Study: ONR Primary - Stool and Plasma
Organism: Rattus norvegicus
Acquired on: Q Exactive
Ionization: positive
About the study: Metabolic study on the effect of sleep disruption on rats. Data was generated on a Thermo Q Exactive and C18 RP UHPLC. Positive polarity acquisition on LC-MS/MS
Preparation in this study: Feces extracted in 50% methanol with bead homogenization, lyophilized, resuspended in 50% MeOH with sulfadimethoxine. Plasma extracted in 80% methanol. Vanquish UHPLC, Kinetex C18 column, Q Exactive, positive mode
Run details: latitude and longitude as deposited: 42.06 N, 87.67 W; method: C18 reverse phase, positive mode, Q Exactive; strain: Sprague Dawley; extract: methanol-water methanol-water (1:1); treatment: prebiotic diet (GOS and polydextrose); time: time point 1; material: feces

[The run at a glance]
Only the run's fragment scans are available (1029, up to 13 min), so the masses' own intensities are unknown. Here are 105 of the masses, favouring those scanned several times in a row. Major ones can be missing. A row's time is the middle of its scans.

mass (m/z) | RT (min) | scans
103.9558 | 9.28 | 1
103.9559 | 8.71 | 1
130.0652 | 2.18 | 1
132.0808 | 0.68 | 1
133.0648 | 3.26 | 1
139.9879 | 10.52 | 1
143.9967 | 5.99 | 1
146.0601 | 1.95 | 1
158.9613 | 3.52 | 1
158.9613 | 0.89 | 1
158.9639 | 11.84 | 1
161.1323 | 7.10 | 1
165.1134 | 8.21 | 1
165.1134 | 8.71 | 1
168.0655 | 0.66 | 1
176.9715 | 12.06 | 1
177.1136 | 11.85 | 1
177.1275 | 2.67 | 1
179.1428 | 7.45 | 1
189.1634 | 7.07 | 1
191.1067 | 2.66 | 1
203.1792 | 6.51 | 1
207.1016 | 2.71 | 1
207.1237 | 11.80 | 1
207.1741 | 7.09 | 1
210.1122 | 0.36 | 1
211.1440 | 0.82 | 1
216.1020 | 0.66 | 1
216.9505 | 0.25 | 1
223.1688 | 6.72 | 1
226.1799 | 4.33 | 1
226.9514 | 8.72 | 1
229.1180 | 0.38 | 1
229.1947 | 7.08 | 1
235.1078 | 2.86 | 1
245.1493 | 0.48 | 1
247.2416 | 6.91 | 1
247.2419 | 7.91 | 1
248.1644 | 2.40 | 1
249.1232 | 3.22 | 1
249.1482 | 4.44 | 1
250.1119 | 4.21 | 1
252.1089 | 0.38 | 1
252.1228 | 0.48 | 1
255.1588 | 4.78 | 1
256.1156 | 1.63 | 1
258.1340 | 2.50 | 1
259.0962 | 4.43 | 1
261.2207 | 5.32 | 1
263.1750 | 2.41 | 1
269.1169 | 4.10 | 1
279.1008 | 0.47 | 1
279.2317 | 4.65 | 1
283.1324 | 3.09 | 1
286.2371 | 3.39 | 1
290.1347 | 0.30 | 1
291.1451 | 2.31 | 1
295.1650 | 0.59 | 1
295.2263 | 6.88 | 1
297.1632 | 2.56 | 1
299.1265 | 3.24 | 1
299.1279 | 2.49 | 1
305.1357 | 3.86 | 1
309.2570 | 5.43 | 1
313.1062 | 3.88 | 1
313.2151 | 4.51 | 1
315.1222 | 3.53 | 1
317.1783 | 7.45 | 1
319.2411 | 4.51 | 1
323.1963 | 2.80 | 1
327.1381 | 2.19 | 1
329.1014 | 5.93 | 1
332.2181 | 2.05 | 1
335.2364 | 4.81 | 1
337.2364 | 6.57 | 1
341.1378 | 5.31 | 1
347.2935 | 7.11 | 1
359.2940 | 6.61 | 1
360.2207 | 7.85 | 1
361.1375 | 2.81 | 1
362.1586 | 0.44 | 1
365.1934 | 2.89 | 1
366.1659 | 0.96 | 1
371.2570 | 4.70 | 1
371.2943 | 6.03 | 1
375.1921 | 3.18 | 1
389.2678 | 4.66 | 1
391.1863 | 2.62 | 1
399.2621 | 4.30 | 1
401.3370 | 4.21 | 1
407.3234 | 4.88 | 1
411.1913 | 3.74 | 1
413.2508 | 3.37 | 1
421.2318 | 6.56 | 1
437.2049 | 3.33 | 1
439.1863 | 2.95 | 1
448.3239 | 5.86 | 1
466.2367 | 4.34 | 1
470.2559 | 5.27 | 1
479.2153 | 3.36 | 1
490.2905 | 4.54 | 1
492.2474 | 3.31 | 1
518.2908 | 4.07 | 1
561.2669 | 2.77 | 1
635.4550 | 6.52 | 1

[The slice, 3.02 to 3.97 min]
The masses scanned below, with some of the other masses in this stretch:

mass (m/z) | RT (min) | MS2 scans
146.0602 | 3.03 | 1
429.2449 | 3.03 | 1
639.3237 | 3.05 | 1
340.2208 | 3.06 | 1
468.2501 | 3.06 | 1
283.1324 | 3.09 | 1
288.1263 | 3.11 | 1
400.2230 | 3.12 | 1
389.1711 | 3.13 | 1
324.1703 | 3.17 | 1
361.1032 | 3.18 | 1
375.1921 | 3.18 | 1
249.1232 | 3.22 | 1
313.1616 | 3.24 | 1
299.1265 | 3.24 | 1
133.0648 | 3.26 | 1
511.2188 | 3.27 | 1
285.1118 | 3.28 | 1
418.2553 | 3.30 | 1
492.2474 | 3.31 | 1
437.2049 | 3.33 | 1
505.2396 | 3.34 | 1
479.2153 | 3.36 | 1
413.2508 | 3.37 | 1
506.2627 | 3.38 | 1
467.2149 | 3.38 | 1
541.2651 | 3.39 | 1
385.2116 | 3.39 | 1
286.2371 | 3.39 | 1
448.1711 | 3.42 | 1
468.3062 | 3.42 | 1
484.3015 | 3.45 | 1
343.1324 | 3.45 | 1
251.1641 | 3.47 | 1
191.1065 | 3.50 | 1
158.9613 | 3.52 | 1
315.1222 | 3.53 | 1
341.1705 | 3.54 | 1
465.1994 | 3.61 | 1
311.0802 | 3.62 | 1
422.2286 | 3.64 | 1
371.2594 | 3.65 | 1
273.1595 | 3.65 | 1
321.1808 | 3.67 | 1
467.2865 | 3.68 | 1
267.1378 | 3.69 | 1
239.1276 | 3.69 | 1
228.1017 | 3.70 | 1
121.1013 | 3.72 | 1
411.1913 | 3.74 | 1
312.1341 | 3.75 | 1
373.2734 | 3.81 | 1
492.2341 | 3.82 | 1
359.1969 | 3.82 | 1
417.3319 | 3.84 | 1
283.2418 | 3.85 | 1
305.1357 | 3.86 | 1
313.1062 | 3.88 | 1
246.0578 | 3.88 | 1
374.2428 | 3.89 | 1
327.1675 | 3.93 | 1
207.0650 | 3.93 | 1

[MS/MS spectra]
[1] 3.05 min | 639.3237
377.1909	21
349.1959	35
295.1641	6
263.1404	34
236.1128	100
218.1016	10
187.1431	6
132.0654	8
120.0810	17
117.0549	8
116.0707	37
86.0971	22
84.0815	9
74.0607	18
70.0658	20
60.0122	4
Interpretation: Ion C30H47N4O11+, likely [M+H]+ of C30H46N4O11; structure open. Estimated probability 0.90. Likely class: Carboxylic acids and derivatives.
Chance of each structure for C30H46N4O11 [M+H]+:
  CCC(C)C(NC(=O)C(NCC(=O)C(O)C(O)C(O)CO)C(C)O)C(=O)NC(Cc1ccccc1)C(=O)N1CCCC1C(=O)O (in silico), p=0.12
  CC(C)CC(NC(=O)C(NCC(=O)C(O)C(O)C(O)CO)C(C)O)C(=O)NC(Cc1ccccc1)C(=O)N1CCCC1C(=O)O (in silico), p=0.08
  not listed, p=0.80
Annotated peaks:
  70.0658 C4H8N+
  74.0607 C3H8NO+
  84.0815 C5H10N+
  86.0971 C5H12N+
  116.0707 C5H10NO2+
  117.0549 C5H9O3+
  120.0810 C8H10N+
  132.0654 C5H10NO3+
  236.1128 C9H18NO6+
  263.1404 C14H19N2O3+
  349.1959 C27H25+
  377.1909 C16H29N2O8+

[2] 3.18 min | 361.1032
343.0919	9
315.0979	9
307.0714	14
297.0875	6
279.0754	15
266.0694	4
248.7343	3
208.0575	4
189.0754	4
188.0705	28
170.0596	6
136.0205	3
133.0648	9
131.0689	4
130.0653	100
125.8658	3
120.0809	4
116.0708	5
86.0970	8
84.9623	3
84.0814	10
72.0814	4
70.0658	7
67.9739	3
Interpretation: Best formula C17H16N2O7 as [M+H]+; not identified further.
Annotated peaks:
  70.0658 C4H8N+
  72.0814 C4H10N+
  84.0814 C5H10N+
  116.0708 C5H10NO2+
  120.0809 C8H10N+
  130.0653 C9H8N+
  133.0648 C9H9O+
  170.0596 C11H8NO+
  188.0705 C11H10NO2+
  279.0754 C13H13NO6+•
  297.0875 C16H13N2O4+
  307.0714 C17H11N2O4+
  315.0979 C16H15N2O5+
  343.0919 C17H15N2O6+

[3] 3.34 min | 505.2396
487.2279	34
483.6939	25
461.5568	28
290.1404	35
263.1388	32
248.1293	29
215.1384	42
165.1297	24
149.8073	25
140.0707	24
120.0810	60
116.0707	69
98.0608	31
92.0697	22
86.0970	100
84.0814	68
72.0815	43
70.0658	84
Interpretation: By mass alone: 140.0707 C7H10NO2+, 120.0810 C8H10N+, 116.0707 C5H10NO2+, 98.0608 C5H8NO+, 86.0970 C5H12N+, 84.0814 C5H10N+, 72.0815 C4H10N+, 70.0658 C4H8N+. Commonly read as 120.0810 (phenylalanine immonium), 86.0970 (leucine or isoleucine immonium), 84.0814 (lysine or pipecolate immonium), though other structures fit. Formula: undetermined. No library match.

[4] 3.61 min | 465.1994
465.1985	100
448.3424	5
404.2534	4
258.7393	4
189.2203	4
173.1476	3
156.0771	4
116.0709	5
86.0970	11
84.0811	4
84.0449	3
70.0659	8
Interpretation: Ion C24H30N2NaO6+, likely [M+Na]+ of C24H30N2O6; structure open. Estimated probability 0.91. Likely class: Cinnamic acids and derivatives. Another ion of the same compound would help confirm this.
Annotated peaks:
  70.0659 C4H8N+
  84.0449 C4H6NO+
  84.0811 C5H10N+
  86.0970 C5H12N+
  116.0709 C5H10NO2+
  465.1985 precursor

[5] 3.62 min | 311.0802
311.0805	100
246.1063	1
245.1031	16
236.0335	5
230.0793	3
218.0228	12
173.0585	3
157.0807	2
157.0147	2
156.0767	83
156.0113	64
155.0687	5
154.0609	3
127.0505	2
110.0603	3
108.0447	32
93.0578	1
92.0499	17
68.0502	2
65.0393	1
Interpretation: C12H14N4O4S, seen as [M+H]+. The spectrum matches Sulfadimethoxine, COc1cc(NS(=O)(=O)c2ccc(N)cc2)nc(OC)n1 (MSI level 2). Ambiguous: Sulfadoxine (COc1ncnc(NS(=O)(=O)c2ccc(N)cc2)c1OC) fits too. Compound class: Benzenoids / Benzene and substituted derivatives.
Annotated peaks:
  65.0393 C5H5+
  92.0499 C6H6N+
  108.0447 C6H6NO+
  110.0603 C6H8NO+
  127.0505 C5H7N2O2+
  154.0609 C6H8N3O2+
  156.0113 C6H6NO2S+
  156.0767 C6H10N3O2+
  218.0228 C6H8N3O4S+
  245.1031 C12H13N4O2+
  311.0805 precursor

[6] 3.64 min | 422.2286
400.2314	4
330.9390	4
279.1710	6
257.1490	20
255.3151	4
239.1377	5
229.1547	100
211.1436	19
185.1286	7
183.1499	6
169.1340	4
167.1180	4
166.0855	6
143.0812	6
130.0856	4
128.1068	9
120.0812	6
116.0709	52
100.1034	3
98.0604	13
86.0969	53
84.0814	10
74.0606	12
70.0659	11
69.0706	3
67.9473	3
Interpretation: Ion C21H32N3O6+, likely [M+H]+ of C21H31N3O6; structure open. Estimated probability 0.95. Likely class: Carboxylic acids and derivatives.
Annotated peaks:
  70.0659 C4H8N+
  74.0606 C3H8NO+
  84.0814 C5H10N+
  86.0969 C5H12N+
  98.0604 C5H8NO+
  116.0709 C5H10NO2+
  120.0812 C8H10N+
  128.1068 C7H14NO+
  130.0856 C6H12NO2+
  143.0812 C6H11N2O2+
  167.1180 C9H15N2O+
  169.1340 C9H17N2O+
  183.1499 C10H19N2O+
  185.1286 C9H17N2O2+
  211.1436 C11H19N2O2+
  229.1547 C11H21N2O3+
  257.1490 C12H21N2O4+
  279.1710 C15H23N2O3+

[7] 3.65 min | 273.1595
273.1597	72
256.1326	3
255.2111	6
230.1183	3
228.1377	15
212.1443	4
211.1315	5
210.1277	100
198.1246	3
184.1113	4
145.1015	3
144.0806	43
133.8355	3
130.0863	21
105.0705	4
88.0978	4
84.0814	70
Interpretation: Ion C16H21N2O2+, likely [M+H]+ of C16H20N2O2; structure open. Estimated probability 0.94. Likely class: Carboxylic acids and derivatives.
Annotated peaks:
  84.0814 C5H10N+
  105.0705 C8H9+
  130.0863 C6H12NO2+
  144.0806 C10H10N+
  210.1277 C15H16N+
  228.1377 C15H18NO+
  273.1597 precursor

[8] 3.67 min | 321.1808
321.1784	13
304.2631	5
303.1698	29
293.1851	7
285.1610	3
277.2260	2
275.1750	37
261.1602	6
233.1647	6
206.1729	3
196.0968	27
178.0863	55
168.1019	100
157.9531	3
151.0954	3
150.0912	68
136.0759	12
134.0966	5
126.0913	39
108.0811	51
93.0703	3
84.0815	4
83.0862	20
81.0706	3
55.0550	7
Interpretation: Ion C17H25N2O4+, likely [M+H]+ of C17H24N2O4; structure open. Estimated probability 0.92.
Annotated peaks:
  55.0550 C4H7+
  83.0862 C6H11+
  108.0811 C7H10N+
  126.0913 C7H12NO+
  134.0966 C9H12N+
  136.0759 C8H10NO+
  150.0912 C9H12NO+
  168.1019 C9H14NO2+
  178.0863 C10H12NO2+
  196.0968 C10H14NO3+
  233.1647 C14H21N2O+
  261.1602 C15H21N2O2+
  275.1750 C16H23N2O2+
  303.1698 C17H23N2O3+
  321.1784 precursor

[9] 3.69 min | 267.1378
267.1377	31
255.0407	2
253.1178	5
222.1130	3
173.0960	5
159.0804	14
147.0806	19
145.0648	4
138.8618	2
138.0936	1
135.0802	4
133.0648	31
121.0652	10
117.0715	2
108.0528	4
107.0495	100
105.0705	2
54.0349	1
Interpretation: Composition C18H19O2+; not identified further. Estimated probability 1.00.
Annotated peaks:
  107.0495 C7H7O+
  121.0652 C8H9O+
  133.0648 C9H9O+
  135.0802 C9H11O+
  147.0806 C10H11O+
  159.0804 C11H11O+
  173.0960 C12H13O+
  267.1377 precursor

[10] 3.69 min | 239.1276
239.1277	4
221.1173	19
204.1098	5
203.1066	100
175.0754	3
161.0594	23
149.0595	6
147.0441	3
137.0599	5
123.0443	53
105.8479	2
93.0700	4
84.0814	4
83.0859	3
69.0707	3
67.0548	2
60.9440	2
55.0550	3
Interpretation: Ion C13H19O4+, likely [M+H]+ of C13H18O4; structure open. Estimated probability 0.94.
Chance of each structure for C13H18O4 [M+H]+:
  7-(3,5-dihydroxyphenyl)heptanoic acid, O=C(O)CCCCCCc1cc(O)cc(O)c1 (in silico), p=0.19
  not listed, p=0.81
Annotated peaks:
  123.0443 C7H7O2+
  137.0599 C8H9O2+
  149.0595 C9H9O2+
  161.0594 C10H9O2+
  203.1066 C13H15O2+
  221.1173 C13H17O3+
  239.1277 precursor

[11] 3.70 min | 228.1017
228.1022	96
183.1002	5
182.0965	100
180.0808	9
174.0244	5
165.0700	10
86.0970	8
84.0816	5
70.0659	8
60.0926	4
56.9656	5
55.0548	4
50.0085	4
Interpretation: Composition C14H14NO2+; not identified further. Estimated probability 1.00.
Annotated peaks:
  55.0548 C4H7+
  70.0659 C4H8N+
  165.0700 C13H9+
  180.0808 C13H10N+
  182.0965 C13H12N+
  228.1022 precursor

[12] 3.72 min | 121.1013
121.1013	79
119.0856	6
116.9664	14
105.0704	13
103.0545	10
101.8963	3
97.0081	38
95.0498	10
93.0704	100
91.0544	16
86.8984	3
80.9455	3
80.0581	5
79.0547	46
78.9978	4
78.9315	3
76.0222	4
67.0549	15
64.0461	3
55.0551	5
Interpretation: Composition C9H13+; not identified further. Possibly formed in the source. Estimated probability 1.00.
Annotated peaks:
  55.0551 C4H7+
  67.0549 C5H7+
  79.0547 C6H7+
  91.0544 C7H7+
  93.0704 C7H9+
  105.0704 C8H9+
  121.1013 precursor

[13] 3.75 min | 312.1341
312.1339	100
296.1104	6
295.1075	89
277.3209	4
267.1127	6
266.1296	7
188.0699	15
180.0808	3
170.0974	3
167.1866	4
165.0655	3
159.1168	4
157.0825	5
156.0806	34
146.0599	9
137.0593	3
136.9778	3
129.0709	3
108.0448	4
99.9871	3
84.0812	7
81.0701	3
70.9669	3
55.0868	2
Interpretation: Ion C17H18N3O3+, likely [M+H]+ of C17H17N3O3; structure open. Estimated probability 0.81.
Annotated peaks:
  84.0812 C5H10N+
  108.0448 C6H6NO+
  146.0599 C9H8NO+
  156.0806 C11H10N+
  159.1168 C12H15+
  266.1296 C16H16N3O+
  267.1127 C16H15N2O2+
  295.1075 C17H15N2O3+
  312.1339 precursor

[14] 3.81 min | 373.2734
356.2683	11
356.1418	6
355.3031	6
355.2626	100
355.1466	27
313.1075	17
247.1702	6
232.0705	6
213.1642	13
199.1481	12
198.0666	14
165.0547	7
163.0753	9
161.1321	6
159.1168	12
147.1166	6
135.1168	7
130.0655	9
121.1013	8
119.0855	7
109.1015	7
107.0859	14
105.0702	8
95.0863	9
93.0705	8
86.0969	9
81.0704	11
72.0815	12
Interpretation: Composition C24H37O3+; not identified further. Estimated probability 0.99. Likely class: Steroids and steroid derivatives.
Annotated peaks:
  81.0704 C6H9+
  93.0705 C7H9+
  95.0863 C7H11+
  105.0702 C8H9+
  107.0859 C8H11+
  109.1015 C8H13+
  119.0855 C9H11+
  121.1013 C9H13+
  135.1168 C10H15+
  147.1166 C11H15+
  159.1168 C12H15+
  161.1321 C12H17+
  163.0753 C10H11O2+
  165.0547 C9H9O3+
  199.1481 C15H19+
  213.1642 C16H21+
  247.1702 C16H23O2+
  355.2626 C24H35O2+

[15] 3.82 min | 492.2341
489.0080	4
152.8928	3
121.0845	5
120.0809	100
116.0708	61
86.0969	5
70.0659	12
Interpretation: Ion C24H34N3O8+, likely [M+H]+ of C24H33N3O8; structure open. Estimated probability 0.99. Likely class: Carboxylic acids and derivatives.
Annotated peaks:
  70.0659 C4H8N+
  86.0969 C5H12N+
  116.0708 C5H10NO2+
  120.0809 C8H10N+

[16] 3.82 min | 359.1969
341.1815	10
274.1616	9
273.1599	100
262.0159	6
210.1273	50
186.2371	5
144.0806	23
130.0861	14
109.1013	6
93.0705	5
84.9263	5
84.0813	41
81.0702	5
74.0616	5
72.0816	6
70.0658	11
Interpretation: Composition C20H27N2O4+; not identified further. Estimated probability 0.93.
Annotated peaks:
  70.0658 C4H8N+
  72.0816 C4H10N+
  81.0702 C6H9+
  84.0813 C5H10N+
  93.0705 C7H9+
  109.1013 C8H13+
  130.0861 C6H12NO2+
  144.0806 C10H10N+
  210.1273 C15H16N+
  273.1599 C16H21N2O2+

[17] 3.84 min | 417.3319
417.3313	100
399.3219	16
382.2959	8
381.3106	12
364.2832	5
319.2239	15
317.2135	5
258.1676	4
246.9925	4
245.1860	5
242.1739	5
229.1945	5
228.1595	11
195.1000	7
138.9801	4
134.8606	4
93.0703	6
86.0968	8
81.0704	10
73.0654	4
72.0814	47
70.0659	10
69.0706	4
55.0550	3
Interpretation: Composition C22H45N2O5+; not identified further. Estimated probability 0.99.
Annotated peaks:
  55.0550 C4H7+
  69.0706 C5H9+
  70.0659 C4H8N+
  72.0814 C4H10N+
  73.0654 C4H9O+
  81.0704 C6H9+
  86.0968 C5H12N+
  93.0703 C7H9+
  228.1595 C12H22NO3+
  229.1945 C17H25+
  245.1860 C12H25N2O3+
  319.2239 C15H31N2O5+
  381.3106 C22H41N2O3+
  382.2959 C22H40NO4+
  399.3219 C22H43N2O4+
  417.3313 precursor

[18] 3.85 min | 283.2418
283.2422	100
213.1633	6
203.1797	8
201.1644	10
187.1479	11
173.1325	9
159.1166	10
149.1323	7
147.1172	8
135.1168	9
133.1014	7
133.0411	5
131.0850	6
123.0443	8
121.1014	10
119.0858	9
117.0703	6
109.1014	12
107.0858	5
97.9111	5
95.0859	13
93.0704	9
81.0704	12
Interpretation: Composition C21H31+; not identified further. Estimated probability 0.99.
Chance of each structure for C21H34O2 [M+H-2H2O]+:
  C=CC1CCC2C3C(O)CC4CC(O)CCC4(C)C3CCC12C, p=0.13
  C=CC1CCC2C3CCC4CC(O)CCC4(C)C3CC(O)C12C, p=0.07
  not listed, p=0.80
Annotated peaks:
  81.0704 C6H9+
  93.0704 C7H9+
  95.0859 C7H11+
  107.0858 C8H11+
  109.1014 C8H13+
  117.0703 C9H9+
  119.0858 C9H11+
  121.1014 C9H13+
  131.0850 C10H11+
  133.1014 C10H13+
  135.1168 C10H15+
  147.1172 C11H15+
  149.1323 C11H17+
  159.1166 C12H15+
  173.1325 C13H17+
  187.1479 C14H19+
  201.1644 C15H21+
  203.1797 C15H23+
  213.1633 C16H21+
  283.2422 precursor

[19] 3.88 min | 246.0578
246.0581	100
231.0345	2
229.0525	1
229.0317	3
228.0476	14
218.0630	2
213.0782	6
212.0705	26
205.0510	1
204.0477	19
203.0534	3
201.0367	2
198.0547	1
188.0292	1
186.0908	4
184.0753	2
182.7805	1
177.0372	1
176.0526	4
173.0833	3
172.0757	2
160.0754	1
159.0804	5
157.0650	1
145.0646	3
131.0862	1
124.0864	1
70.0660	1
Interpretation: Ion C13H12NO2S+, likely [M+H]+ of C13H11NO2S; structure open. Estimated probability 1.00.
Annotated peaks:
  131.0862 C10H11+
  145.0646 C10H9O+
  159.0804 C11H11O+
  160.0754 C10H10NO+
  172.0757 C11H10NO+
  173.0833 C11H11NO+•
  176.0526 C10H10NS+
  184.0753 C12H10NO+
  186.0908 C12H12NO+
  198.0547 C12H8NO2+
  201.0367 C12H9OS+
  203.0534 C12H11OS+
  204.0477 C11H10NOS+
  212.0705 C13H10NO2+
  213.0782 C13H11NO2+•
  218.0630 C12H12NOS+
  228.0476 C13H10NOS+
  229.0317 C13H9O2S+
  246.0581 precursor

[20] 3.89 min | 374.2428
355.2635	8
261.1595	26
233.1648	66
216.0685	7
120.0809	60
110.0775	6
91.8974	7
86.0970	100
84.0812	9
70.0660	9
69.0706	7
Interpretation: Composition C21H32N3O3+; not identified further. Estimated probability 0.93.
Annotated peaks:
  69.0706 C5H9+
  70.0660 C4H8N+
  84.0812 C5H10N+
  86.0970 C5H12N+
  120.0809 C8H10N+
  233.1648 C14H21N2O+
  261.1595 C15H21N2O2+

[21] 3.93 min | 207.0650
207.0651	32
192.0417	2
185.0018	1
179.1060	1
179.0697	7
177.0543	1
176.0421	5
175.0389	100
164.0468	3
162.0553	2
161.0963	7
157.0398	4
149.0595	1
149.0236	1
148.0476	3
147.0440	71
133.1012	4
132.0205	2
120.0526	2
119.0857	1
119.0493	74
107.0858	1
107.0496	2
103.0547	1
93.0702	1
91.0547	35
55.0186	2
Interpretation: [M+H-H2O]+, C11H12O5, COc1cc(C=CC(=O)O)cc(OC)c1O, Sinapic acid [level 2] No standard was run, so an isomer is possible. Belongs to Phenylpropanoids and polyketides / Cinnamic acids and derivatives.
Annotated peaks:
  91.0547 C7H7+ benzyl/tropylium
  103.0547 C8H7+
  119.0493 C8H7O+
  147.0440 C9H7O2+ coumaroyl acylium
  149.0236 C8H5O3+
  175.0389 C10H7O3+
  179.0697 C10H11O3+
  207.0651 precursor

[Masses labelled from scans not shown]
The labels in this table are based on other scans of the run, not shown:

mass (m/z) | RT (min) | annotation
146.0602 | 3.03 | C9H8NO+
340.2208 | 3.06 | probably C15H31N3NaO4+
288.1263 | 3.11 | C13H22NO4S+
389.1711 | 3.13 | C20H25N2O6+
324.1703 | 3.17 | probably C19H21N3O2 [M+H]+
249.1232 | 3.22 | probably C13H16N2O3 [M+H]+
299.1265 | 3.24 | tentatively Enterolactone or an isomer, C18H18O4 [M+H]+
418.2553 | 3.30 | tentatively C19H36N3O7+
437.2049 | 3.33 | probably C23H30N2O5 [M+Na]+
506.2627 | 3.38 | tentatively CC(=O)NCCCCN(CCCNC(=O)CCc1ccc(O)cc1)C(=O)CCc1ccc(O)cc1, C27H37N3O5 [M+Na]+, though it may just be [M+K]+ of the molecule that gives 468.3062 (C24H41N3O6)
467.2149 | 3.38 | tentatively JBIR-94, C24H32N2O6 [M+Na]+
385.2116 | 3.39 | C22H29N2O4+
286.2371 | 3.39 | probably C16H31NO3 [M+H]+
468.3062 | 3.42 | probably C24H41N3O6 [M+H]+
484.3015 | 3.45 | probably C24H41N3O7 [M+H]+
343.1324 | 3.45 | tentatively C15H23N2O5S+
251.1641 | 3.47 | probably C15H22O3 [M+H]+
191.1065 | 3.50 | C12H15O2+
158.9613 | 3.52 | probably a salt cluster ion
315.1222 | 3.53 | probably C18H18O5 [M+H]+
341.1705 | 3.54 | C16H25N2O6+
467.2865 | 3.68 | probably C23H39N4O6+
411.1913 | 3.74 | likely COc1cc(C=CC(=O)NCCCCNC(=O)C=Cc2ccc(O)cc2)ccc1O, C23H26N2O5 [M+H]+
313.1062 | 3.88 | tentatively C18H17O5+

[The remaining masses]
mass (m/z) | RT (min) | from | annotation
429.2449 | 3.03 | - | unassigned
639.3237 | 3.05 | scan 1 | probably C30H46N4O11 [M+H]+
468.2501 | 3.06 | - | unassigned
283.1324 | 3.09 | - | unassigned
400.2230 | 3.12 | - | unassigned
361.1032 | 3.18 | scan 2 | probably C17H16N2O7 [M+H]+
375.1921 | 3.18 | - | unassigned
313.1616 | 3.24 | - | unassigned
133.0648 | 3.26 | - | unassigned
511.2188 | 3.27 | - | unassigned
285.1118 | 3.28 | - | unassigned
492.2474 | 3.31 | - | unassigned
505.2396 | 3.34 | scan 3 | unassigned
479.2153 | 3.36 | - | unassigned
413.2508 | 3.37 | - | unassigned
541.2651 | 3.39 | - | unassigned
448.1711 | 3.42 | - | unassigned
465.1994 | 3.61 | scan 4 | probably C24H30N2O6 [M+Na]+
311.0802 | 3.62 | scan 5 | putatively Sulfadimethoxine or an isomer, C12H14N4O4S [M+H]+, often an added standard
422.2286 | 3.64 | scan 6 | probably C21H31N3O6 [M+H]+
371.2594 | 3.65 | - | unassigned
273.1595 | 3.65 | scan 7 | probably C16H20N2O2 [M+H]+
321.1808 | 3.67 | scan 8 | probably C17H24N2O4 [M+H]+
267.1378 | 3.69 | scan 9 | C18H19O2+
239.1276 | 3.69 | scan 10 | probably C13H18O4 [M+H]+
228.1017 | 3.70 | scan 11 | C14H14NO2+
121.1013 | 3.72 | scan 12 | C9H13+
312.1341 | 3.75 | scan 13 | probably C17H17N3O3 [M+H]+
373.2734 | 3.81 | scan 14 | C24H37O3+
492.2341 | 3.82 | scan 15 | probably C24H33N3O8 [M+H]+
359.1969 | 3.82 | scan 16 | C20H27N2O4+
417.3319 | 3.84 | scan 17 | C22H45N2O5+
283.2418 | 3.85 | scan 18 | C21H31+
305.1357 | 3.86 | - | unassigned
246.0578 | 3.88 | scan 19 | probably C13H11NO2S [M+H]+
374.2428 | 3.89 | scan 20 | C21H32N3O3+
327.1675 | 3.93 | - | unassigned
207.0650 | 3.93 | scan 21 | putatively Sinapic acid, C11H12O5 [M+H-H2O]+